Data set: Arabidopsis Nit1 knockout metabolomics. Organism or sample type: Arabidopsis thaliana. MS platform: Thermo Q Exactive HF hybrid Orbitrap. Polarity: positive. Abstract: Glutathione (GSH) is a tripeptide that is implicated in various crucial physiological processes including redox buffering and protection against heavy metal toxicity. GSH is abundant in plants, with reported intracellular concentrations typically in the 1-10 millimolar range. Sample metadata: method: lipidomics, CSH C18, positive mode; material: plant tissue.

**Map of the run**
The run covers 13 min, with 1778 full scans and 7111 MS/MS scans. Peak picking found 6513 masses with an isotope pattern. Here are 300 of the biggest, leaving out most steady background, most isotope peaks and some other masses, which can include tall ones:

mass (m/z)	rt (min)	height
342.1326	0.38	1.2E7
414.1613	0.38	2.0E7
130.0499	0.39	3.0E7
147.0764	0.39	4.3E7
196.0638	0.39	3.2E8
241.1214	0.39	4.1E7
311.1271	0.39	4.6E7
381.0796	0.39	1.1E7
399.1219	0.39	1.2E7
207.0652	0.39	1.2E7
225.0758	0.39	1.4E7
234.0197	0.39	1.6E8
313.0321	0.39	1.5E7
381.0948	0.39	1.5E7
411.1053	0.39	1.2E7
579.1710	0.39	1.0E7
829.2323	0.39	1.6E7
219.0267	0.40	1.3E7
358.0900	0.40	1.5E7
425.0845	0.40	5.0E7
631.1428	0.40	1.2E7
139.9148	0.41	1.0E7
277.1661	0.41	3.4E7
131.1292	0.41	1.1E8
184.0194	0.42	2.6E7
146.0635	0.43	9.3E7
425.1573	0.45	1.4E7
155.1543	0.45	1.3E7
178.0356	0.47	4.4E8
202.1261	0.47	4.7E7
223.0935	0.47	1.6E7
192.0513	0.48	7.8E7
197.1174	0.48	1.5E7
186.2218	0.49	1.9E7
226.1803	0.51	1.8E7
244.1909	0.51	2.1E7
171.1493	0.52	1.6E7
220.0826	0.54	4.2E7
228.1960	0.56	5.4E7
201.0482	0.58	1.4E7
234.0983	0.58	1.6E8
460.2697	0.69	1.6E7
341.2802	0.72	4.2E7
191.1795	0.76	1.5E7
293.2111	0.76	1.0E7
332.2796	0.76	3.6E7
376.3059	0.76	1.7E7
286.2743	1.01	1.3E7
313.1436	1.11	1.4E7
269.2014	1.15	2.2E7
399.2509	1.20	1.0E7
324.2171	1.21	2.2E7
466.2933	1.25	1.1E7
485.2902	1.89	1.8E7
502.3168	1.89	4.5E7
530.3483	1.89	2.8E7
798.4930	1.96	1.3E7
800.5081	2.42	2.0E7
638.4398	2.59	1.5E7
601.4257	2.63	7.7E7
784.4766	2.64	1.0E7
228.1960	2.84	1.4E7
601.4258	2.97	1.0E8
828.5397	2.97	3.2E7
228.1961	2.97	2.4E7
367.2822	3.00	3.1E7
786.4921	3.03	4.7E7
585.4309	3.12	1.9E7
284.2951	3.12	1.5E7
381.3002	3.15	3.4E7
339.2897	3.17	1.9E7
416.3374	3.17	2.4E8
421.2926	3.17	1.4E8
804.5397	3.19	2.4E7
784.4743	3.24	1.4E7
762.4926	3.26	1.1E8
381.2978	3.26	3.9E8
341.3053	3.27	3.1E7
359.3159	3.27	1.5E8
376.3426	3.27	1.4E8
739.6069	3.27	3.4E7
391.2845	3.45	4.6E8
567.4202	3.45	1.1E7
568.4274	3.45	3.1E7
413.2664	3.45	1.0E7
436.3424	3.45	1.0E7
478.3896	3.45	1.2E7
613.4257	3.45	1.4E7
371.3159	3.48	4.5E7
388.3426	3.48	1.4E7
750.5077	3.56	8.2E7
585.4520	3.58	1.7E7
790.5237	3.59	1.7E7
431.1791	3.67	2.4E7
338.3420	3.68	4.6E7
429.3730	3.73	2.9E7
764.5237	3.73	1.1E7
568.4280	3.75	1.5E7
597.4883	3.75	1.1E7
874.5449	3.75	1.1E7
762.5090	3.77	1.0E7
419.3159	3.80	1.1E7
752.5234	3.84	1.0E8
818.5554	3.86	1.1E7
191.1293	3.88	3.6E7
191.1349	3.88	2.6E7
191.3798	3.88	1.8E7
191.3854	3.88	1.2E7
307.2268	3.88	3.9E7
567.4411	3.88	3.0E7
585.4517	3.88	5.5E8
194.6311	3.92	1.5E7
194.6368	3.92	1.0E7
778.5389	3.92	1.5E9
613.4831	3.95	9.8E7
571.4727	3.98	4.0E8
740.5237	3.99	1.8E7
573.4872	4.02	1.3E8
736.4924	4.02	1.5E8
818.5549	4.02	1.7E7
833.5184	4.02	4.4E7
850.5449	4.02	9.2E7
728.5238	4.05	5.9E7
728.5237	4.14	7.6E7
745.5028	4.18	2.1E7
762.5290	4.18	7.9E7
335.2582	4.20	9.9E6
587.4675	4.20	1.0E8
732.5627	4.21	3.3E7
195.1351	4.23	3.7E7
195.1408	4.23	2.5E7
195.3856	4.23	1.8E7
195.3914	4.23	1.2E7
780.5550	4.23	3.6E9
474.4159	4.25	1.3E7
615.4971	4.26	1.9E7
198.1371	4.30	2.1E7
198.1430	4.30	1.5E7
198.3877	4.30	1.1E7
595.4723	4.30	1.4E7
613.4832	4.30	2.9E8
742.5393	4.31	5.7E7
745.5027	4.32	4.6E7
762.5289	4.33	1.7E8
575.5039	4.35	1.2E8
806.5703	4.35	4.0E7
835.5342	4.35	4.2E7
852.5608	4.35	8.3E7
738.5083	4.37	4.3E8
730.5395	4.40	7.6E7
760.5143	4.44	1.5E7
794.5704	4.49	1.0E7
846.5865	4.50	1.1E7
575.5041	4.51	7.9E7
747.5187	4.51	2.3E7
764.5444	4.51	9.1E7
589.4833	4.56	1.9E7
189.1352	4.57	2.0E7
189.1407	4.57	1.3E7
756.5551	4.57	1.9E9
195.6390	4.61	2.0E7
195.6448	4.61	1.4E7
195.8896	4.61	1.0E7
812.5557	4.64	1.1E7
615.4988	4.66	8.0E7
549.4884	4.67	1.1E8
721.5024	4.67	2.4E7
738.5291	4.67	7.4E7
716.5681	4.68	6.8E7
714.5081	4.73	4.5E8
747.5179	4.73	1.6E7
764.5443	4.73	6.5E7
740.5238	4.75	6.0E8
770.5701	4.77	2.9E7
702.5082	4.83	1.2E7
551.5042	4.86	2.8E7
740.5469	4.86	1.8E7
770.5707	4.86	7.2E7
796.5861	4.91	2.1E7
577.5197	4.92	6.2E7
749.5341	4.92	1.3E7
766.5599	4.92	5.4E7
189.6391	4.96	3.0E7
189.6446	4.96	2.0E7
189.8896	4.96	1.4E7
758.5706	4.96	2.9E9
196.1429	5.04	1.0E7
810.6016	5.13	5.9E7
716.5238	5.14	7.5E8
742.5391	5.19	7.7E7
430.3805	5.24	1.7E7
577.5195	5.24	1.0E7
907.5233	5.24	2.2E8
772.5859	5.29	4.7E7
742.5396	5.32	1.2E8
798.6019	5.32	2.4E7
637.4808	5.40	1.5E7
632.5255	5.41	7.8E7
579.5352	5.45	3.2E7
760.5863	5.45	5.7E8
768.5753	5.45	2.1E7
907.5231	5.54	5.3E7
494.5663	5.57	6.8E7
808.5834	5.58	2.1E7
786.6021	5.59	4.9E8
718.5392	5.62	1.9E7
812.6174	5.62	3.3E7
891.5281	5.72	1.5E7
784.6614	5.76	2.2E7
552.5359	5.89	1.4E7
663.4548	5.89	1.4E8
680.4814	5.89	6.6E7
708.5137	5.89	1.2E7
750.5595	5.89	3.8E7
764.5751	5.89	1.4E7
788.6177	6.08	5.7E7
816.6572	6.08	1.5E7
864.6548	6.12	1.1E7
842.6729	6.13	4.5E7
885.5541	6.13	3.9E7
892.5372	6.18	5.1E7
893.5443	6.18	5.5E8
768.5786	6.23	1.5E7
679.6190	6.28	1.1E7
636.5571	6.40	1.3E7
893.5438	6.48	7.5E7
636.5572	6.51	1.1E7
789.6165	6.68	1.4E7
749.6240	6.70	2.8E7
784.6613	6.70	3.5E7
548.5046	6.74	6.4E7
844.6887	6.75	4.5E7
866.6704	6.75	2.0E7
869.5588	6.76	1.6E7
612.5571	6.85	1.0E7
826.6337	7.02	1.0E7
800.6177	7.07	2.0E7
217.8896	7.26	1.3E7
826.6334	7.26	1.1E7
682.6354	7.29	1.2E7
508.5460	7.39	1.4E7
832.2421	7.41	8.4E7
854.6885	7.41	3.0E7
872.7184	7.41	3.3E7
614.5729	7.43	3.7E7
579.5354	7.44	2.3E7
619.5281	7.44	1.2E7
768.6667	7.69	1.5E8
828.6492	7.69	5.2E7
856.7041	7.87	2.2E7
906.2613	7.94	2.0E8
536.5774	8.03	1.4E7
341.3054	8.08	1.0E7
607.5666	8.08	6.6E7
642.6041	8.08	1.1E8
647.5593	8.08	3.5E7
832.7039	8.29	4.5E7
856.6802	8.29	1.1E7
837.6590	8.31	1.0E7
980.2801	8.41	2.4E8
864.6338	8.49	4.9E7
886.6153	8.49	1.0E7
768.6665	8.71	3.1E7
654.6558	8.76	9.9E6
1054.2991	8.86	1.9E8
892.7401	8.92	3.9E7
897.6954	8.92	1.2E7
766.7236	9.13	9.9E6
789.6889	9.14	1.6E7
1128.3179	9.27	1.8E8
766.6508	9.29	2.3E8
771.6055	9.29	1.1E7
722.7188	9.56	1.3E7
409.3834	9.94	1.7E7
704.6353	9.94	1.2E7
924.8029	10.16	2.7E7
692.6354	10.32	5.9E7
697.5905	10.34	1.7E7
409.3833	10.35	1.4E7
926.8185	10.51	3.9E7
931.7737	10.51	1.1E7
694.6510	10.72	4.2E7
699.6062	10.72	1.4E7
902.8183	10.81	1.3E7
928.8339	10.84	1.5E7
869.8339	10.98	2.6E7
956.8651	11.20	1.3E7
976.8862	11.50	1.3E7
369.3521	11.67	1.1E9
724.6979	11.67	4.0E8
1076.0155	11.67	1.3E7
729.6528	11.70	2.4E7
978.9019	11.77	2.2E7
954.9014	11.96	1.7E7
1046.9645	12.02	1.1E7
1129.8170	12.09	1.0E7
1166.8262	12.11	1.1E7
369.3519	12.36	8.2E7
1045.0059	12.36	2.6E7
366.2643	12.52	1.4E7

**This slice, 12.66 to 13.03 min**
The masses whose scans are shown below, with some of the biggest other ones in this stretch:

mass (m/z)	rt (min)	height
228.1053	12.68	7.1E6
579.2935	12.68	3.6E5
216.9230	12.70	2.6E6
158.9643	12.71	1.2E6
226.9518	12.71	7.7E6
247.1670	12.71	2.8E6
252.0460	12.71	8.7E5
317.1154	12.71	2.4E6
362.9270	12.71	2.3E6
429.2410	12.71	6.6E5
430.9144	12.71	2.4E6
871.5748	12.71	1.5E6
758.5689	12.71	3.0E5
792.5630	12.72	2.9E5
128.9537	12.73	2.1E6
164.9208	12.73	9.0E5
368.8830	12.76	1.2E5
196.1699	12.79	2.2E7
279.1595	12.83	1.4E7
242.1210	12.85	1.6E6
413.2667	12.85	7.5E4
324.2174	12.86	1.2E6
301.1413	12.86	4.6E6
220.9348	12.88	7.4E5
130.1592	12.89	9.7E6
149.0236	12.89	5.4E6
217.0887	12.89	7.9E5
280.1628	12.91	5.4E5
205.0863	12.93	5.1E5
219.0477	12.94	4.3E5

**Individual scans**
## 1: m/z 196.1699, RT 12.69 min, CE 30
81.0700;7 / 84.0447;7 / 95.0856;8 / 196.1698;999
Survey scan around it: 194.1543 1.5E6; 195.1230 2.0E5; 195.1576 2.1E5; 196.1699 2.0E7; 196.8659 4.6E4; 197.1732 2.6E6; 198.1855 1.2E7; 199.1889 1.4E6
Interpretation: Ion formula C12H22NO+; adduct and structure open.

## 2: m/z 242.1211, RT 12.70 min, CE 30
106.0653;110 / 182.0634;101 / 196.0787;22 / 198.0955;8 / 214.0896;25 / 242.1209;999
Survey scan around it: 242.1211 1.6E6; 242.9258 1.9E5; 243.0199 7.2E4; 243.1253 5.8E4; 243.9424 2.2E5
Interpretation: Precursor loses C2H4 to 214.0896, C2H6O to 196.0787. Tentative composition C12H20NO2S+. The call may need more than this one scan.

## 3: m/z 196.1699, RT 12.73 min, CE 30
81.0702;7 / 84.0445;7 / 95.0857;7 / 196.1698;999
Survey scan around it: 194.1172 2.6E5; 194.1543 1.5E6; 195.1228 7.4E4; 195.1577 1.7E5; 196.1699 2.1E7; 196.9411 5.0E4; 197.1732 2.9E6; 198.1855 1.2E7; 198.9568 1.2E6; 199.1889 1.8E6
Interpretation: Ion formula C12H22NO+; adduct and structure open.

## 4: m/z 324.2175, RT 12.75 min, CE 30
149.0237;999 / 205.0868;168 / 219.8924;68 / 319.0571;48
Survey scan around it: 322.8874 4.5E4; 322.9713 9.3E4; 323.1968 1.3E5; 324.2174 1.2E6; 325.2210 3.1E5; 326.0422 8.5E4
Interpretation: Tentatively 2-O-(3-methylbutyl) 1-O-pentyl benzene-1,2-dicarboxylate, CCCCCOC(=O)c1ccccc1C(=O)OCCC(C)C or a related isomer (C18H26O4, [M+NH4]+).

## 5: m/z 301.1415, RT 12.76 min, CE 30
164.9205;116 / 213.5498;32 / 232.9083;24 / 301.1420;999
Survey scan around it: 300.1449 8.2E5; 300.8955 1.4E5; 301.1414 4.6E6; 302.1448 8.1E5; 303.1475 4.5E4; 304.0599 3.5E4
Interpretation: Ion formula C16H22NaO4+; adduct and structure open. This ion alone may not settle the call.

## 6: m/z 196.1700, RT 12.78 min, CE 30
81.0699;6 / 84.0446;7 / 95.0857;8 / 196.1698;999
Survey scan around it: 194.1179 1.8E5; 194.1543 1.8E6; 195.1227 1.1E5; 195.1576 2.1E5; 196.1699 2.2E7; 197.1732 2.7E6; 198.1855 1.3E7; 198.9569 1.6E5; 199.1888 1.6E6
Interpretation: Ion formula C12H22NO+; adduct and structure open.

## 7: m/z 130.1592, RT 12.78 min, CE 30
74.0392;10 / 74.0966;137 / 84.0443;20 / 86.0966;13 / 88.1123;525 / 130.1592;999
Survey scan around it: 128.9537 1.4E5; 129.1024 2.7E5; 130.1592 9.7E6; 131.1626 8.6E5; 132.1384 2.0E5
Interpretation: Ion formula C8H20N+; adduct and structure open.

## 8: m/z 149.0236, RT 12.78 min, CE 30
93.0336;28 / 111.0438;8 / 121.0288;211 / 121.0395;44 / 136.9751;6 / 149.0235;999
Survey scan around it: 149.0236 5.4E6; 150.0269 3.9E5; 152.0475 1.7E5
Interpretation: Ion formula C8H5O3+; adduct and structure open.

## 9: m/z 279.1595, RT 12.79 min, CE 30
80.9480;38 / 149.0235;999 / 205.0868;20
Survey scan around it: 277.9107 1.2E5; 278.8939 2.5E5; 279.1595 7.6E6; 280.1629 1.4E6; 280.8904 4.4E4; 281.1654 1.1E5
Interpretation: Tentatively Dibutyl phthalate, CCCCOC(=O)c1ccccc1C(=O)OCCCC or a related isomer (C16H22O4, [M+H]+).
Structure candidates for C16H22O4 [M+H]+, most likely first:
  Dibutyl phthalate, CCCCOC(=O)c1ccccc1C(=O)OCCCC 44%
  Octyl hydrogen phthalate, CCCCCCCCOC(=O)c1ccccc1C(=O)O 5%
  Diisobutyl phthalate, CC(C)COC(=O)c1ccccc1C(=O)OCC(C)C 4%
  none of these 47%

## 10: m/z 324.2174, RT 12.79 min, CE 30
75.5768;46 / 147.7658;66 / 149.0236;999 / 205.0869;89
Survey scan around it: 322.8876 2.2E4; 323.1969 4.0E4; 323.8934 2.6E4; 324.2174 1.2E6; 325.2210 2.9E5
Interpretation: C18H30NO4+; most likely C18H26O4 as [M+NH4]+. No structure assigned. Class: Benzene and substituted derivatives.
Structure candidates for C18H26O4 [M+NH4]+, most likely first:
  1-O-butyl 2-O-hexyl benzene-1,2-dicarboxylate, CCCCCCOC(=O)c1ccccc1C(=O)OCCCC 18%
  none of these 82%

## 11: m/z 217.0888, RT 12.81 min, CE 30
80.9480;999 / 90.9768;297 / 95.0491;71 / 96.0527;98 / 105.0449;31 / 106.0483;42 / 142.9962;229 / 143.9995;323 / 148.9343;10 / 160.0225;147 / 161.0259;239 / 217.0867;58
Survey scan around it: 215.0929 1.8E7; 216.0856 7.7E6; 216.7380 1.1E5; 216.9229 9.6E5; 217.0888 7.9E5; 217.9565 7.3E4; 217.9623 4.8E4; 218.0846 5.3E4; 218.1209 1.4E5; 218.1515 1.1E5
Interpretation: Fragments with one fitting formula: 95.0491 C6H7O+. The spectrum may be mixed.

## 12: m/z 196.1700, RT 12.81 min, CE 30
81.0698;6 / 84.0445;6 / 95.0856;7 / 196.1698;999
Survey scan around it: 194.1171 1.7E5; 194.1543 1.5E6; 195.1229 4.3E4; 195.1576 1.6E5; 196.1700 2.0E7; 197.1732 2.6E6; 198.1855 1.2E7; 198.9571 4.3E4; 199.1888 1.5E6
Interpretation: Ion formula C12H22NO+; adduct and structure open.

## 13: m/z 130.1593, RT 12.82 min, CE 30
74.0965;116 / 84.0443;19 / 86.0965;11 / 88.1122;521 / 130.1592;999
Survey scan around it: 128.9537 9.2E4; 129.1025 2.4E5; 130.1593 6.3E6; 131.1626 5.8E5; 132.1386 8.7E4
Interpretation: Ion formula C8H20N+; adduct and structure open.

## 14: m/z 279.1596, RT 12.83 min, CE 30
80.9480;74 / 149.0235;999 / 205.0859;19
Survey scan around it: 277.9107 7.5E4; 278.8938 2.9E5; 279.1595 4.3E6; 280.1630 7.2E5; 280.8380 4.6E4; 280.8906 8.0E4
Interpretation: Ion formula C16H23O4+; adduct and structure open.
Structure candidates for C16H22O4 [M+H]+, most likely first:
  Dibutyl phthalate, CCCCOC(=O)c1ccccc1C(=O)OCCCC 38%
  Diisobutyl phthalate, CC(C)COC(=O)c1ccccc1C(=O)OCC(C)C 5%
  Octyl hydrogen phthalate, CCCCCCCCOC(=O)c1ccccc1C(=O)O 4%
  none of these 53%

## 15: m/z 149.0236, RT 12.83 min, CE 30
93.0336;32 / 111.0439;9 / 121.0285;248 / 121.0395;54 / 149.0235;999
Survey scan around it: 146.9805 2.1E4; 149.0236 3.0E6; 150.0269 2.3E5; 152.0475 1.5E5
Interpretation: Ion formula C8H5O3+; adduct and structure open.

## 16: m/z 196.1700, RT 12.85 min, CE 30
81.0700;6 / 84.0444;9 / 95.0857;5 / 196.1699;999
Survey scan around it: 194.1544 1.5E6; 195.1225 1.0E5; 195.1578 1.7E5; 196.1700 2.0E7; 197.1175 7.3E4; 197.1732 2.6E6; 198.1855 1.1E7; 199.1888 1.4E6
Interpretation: Ion formula C12H22NO+; adduct and structure open.

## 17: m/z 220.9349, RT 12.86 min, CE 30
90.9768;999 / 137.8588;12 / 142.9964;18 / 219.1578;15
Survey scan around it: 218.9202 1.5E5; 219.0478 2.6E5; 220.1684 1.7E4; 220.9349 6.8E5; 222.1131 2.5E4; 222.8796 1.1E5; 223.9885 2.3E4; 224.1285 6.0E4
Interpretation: Reads as inorganic or metal-containing ion.

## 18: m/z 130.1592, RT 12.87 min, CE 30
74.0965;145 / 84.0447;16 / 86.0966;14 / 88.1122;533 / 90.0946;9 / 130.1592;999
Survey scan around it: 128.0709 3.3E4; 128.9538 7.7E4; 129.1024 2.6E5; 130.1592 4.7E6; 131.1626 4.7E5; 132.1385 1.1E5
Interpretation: Ion formula C8H20N+; adduct and structure open.

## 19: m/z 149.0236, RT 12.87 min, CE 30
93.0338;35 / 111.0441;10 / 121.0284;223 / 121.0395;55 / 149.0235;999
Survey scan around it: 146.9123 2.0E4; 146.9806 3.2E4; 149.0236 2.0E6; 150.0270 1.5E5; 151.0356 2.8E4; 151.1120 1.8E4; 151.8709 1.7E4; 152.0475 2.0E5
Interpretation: Ion formula C8H5O3+; adduct and structure open.

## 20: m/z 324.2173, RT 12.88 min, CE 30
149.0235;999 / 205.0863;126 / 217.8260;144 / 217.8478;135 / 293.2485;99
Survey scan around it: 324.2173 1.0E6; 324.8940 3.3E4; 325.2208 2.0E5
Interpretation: Ion formula C18H30NO4+; adduct and structure open. Class: Benzene and substituted derivatives.

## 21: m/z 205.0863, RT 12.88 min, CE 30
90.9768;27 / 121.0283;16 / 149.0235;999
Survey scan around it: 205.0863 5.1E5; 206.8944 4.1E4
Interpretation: Ion formula C12H13O3+; adduct and structure open.

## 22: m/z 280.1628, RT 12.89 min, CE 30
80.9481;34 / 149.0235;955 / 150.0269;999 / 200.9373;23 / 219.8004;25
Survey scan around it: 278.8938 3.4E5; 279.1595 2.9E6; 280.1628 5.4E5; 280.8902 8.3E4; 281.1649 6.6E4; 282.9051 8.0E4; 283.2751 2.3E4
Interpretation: Ion formula C16H23O4+; adduct and structure open. The selected precursor is its M+1 isotope peak.

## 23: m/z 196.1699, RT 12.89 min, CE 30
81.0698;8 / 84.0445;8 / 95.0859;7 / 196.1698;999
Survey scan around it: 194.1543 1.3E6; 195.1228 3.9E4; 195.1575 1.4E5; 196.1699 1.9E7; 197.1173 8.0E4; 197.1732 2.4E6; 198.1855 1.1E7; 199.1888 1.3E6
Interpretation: Ion formula C12H22NO+; adduct and structure open.

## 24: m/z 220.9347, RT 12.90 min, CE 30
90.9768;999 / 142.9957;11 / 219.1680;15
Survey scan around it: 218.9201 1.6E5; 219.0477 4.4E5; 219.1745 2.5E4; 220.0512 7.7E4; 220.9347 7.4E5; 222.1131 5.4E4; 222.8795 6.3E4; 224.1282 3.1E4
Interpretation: Reads as inorganic or metal-containing ion. A better scan would help confirm this.

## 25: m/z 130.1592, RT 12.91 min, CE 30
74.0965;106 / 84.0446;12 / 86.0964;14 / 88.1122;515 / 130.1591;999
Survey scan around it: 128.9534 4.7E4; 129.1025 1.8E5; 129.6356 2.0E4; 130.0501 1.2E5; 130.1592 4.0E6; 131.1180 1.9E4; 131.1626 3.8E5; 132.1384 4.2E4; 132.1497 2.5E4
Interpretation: Ion formula C8H20N+; adduct and structure open. Class: Organonitrogen compounds.

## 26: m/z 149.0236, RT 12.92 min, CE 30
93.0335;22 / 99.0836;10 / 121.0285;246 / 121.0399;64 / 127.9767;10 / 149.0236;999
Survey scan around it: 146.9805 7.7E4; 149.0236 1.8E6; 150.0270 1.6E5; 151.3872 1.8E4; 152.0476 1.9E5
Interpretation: Ion formula C8H5O3+; adduct and structure open.

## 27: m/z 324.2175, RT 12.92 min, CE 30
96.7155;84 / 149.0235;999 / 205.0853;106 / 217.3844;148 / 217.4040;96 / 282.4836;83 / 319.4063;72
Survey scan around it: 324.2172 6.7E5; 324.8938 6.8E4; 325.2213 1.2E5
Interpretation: C18H30NO4+; most likely C18H26O4 as [M+NH4]+. No structure assigned. Class: Benzene and substituted derivatives.
Structure candidates for C18H26O4 [M+NH4]+, most likely first:
  1-O-butyl 2-O-hexyl benzene-1,2-dicarboxylate, CCCCCCOC(=O)c1ccccc1C(=O)OCCCC 18%
  none of these 82%

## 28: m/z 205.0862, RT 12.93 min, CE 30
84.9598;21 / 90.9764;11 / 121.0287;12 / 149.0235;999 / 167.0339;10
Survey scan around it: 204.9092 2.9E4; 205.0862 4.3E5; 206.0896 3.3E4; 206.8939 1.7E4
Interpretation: Ion formula C12H13O3+; adduct and structure open.
Structure candidates for C12H14O4 [M+H-H2O]+, most likely first:
  Diethyl phthalate, CCOC(=O)c1ccccc1C(=O)OCC 27%
  none of these 73%

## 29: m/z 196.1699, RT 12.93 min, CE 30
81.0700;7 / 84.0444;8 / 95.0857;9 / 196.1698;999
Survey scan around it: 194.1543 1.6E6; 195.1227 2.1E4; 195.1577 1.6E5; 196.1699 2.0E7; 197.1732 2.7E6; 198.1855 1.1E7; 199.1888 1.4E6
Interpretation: Ion formula C12H22NO+; adduct and structure open.

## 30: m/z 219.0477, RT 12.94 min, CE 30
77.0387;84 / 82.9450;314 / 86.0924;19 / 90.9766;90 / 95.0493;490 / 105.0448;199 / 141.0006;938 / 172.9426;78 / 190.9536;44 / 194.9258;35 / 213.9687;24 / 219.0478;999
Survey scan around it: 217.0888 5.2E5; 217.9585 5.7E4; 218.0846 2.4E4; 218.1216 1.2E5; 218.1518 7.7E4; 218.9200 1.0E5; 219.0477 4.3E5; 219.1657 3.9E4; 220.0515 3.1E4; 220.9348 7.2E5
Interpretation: Precursor loses C6H6 to 141.0006. [M+H]+ of C12H10O2S, probably Diphenylsulfone, O=S(=O)(c1ccccc1)c1ccccc1. Class: Benzene and substituted derivatives. A better scan would help confirm this.
Structure candidates for C12H10O2S [M+H]+, most likely first:
  Diphenylsulfone, O=S(=O)(c1ccccc1)c1ccccc1 85%
  none of these 15%

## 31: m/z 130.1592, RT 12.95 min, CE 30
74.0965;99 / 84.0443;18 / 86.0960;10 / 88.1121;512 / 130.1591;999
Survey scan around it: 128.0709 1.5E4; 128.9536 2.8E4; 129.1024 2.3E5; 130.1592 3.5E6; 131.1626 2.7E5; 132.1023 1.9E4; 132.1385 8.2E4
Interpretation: Ion formula C8H20N+; adduct and structure open.

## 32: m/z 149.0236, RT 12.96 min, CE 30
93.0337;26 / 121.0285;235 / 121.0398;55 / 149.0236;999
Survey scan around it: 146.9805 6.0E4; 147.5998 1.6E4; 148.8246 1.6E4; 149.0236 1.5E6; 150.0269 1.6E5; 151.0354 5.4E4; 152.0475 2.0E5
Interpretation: Ion formula C8H5O3+; adduct and structure open.

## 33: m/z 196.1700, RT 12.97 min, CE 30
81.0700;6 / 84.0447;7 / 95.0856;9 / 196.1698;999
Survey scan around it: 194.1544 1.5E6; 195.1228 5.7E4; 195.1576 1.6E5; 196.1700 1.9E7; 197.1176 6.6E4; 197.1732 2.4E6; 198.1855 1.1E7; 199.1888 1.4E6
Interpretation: Ion formula C12H22NO+; adduct and structure open.

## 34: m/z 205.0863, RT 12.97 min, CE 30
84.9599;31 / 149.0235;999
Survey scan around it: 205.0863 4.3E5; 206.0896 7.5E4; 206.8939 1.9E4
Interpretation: Ion formula C12H13O3+; adduct and structure open.

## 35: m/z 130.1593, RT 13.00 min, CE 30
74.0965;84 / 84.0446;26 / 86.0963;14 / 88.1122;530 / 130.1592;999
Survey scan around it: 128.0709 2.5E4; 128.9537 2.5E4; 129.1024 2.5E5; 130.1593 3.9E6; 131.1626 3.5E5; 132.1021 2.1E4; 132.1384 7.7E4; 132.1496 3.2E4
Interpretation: Ion formula C8H20N+; adduct and structure open. Class: Organonitrogen compounds.

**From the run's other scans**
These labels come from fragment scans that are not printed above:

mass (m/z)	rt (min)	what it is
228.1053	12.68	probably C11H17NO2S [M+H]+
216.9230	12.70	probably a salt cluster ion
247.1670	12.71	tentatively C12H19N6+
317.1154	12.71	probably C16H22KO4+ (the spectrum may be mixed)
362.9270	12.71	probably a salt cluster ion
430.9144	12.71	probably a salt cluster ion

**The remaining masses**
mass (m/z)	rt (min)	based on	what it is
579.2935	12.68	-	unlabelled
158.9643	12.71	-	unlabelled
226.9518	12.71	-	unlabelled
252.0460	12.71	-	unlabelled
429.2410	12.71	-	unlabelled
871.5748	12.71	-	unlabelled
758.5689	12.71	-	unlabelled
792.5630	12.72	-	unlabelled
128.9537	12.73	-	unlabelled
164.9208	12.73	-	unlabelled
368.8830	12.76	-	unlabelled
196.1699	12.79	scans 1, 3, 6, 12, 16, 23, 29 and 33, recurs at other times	C12H22NO+ (perhaps background, or a peak's tail)
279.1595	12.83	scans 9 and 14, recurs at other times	tentatively Dibutyl phthalate or an isomer, C16H22O4 [M+H]+, usually a lab contaminant (perhaps background, or a peak's tail)
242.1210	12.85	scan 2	tentatively C12H20NO2S+
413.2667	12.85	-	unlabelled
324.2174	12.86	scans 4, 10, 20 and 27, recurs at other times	tentatively 2-O-(3-methylbutyl) 1-O-pentyl benzene-1,2-dicarboxylate or an isomer, C18H26O4 [M+NH4]+, usually a lab contaminant (perhaps background, or a peak's tail)
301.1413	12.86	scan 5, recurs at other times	probably C16H22NaO4+ (perhaps background, or a peak's tail)
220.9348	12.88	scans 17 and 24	probably an inorganic or metal-containing ion
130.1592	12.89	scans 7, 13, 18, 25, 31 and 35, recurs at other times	C8H20N+ (perhaps background, or a peak's tail)
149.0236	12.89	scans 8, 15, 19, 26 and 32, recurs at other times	C8H5O3+ (perhaps background, or a peak's tail)
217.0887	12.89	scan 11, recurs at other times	unlabelled (perhaps background, or a peak's tail)
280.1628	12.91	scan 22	perhaps an isotope peak of C16H23O4+
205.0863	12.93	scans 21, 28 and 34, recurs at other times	C12H13O3+ (perhaps background, or a peak's tail)
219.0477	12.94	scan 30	likely Diphenylsulfone, C12H10O2S [M+H]+, usually a lab contaminant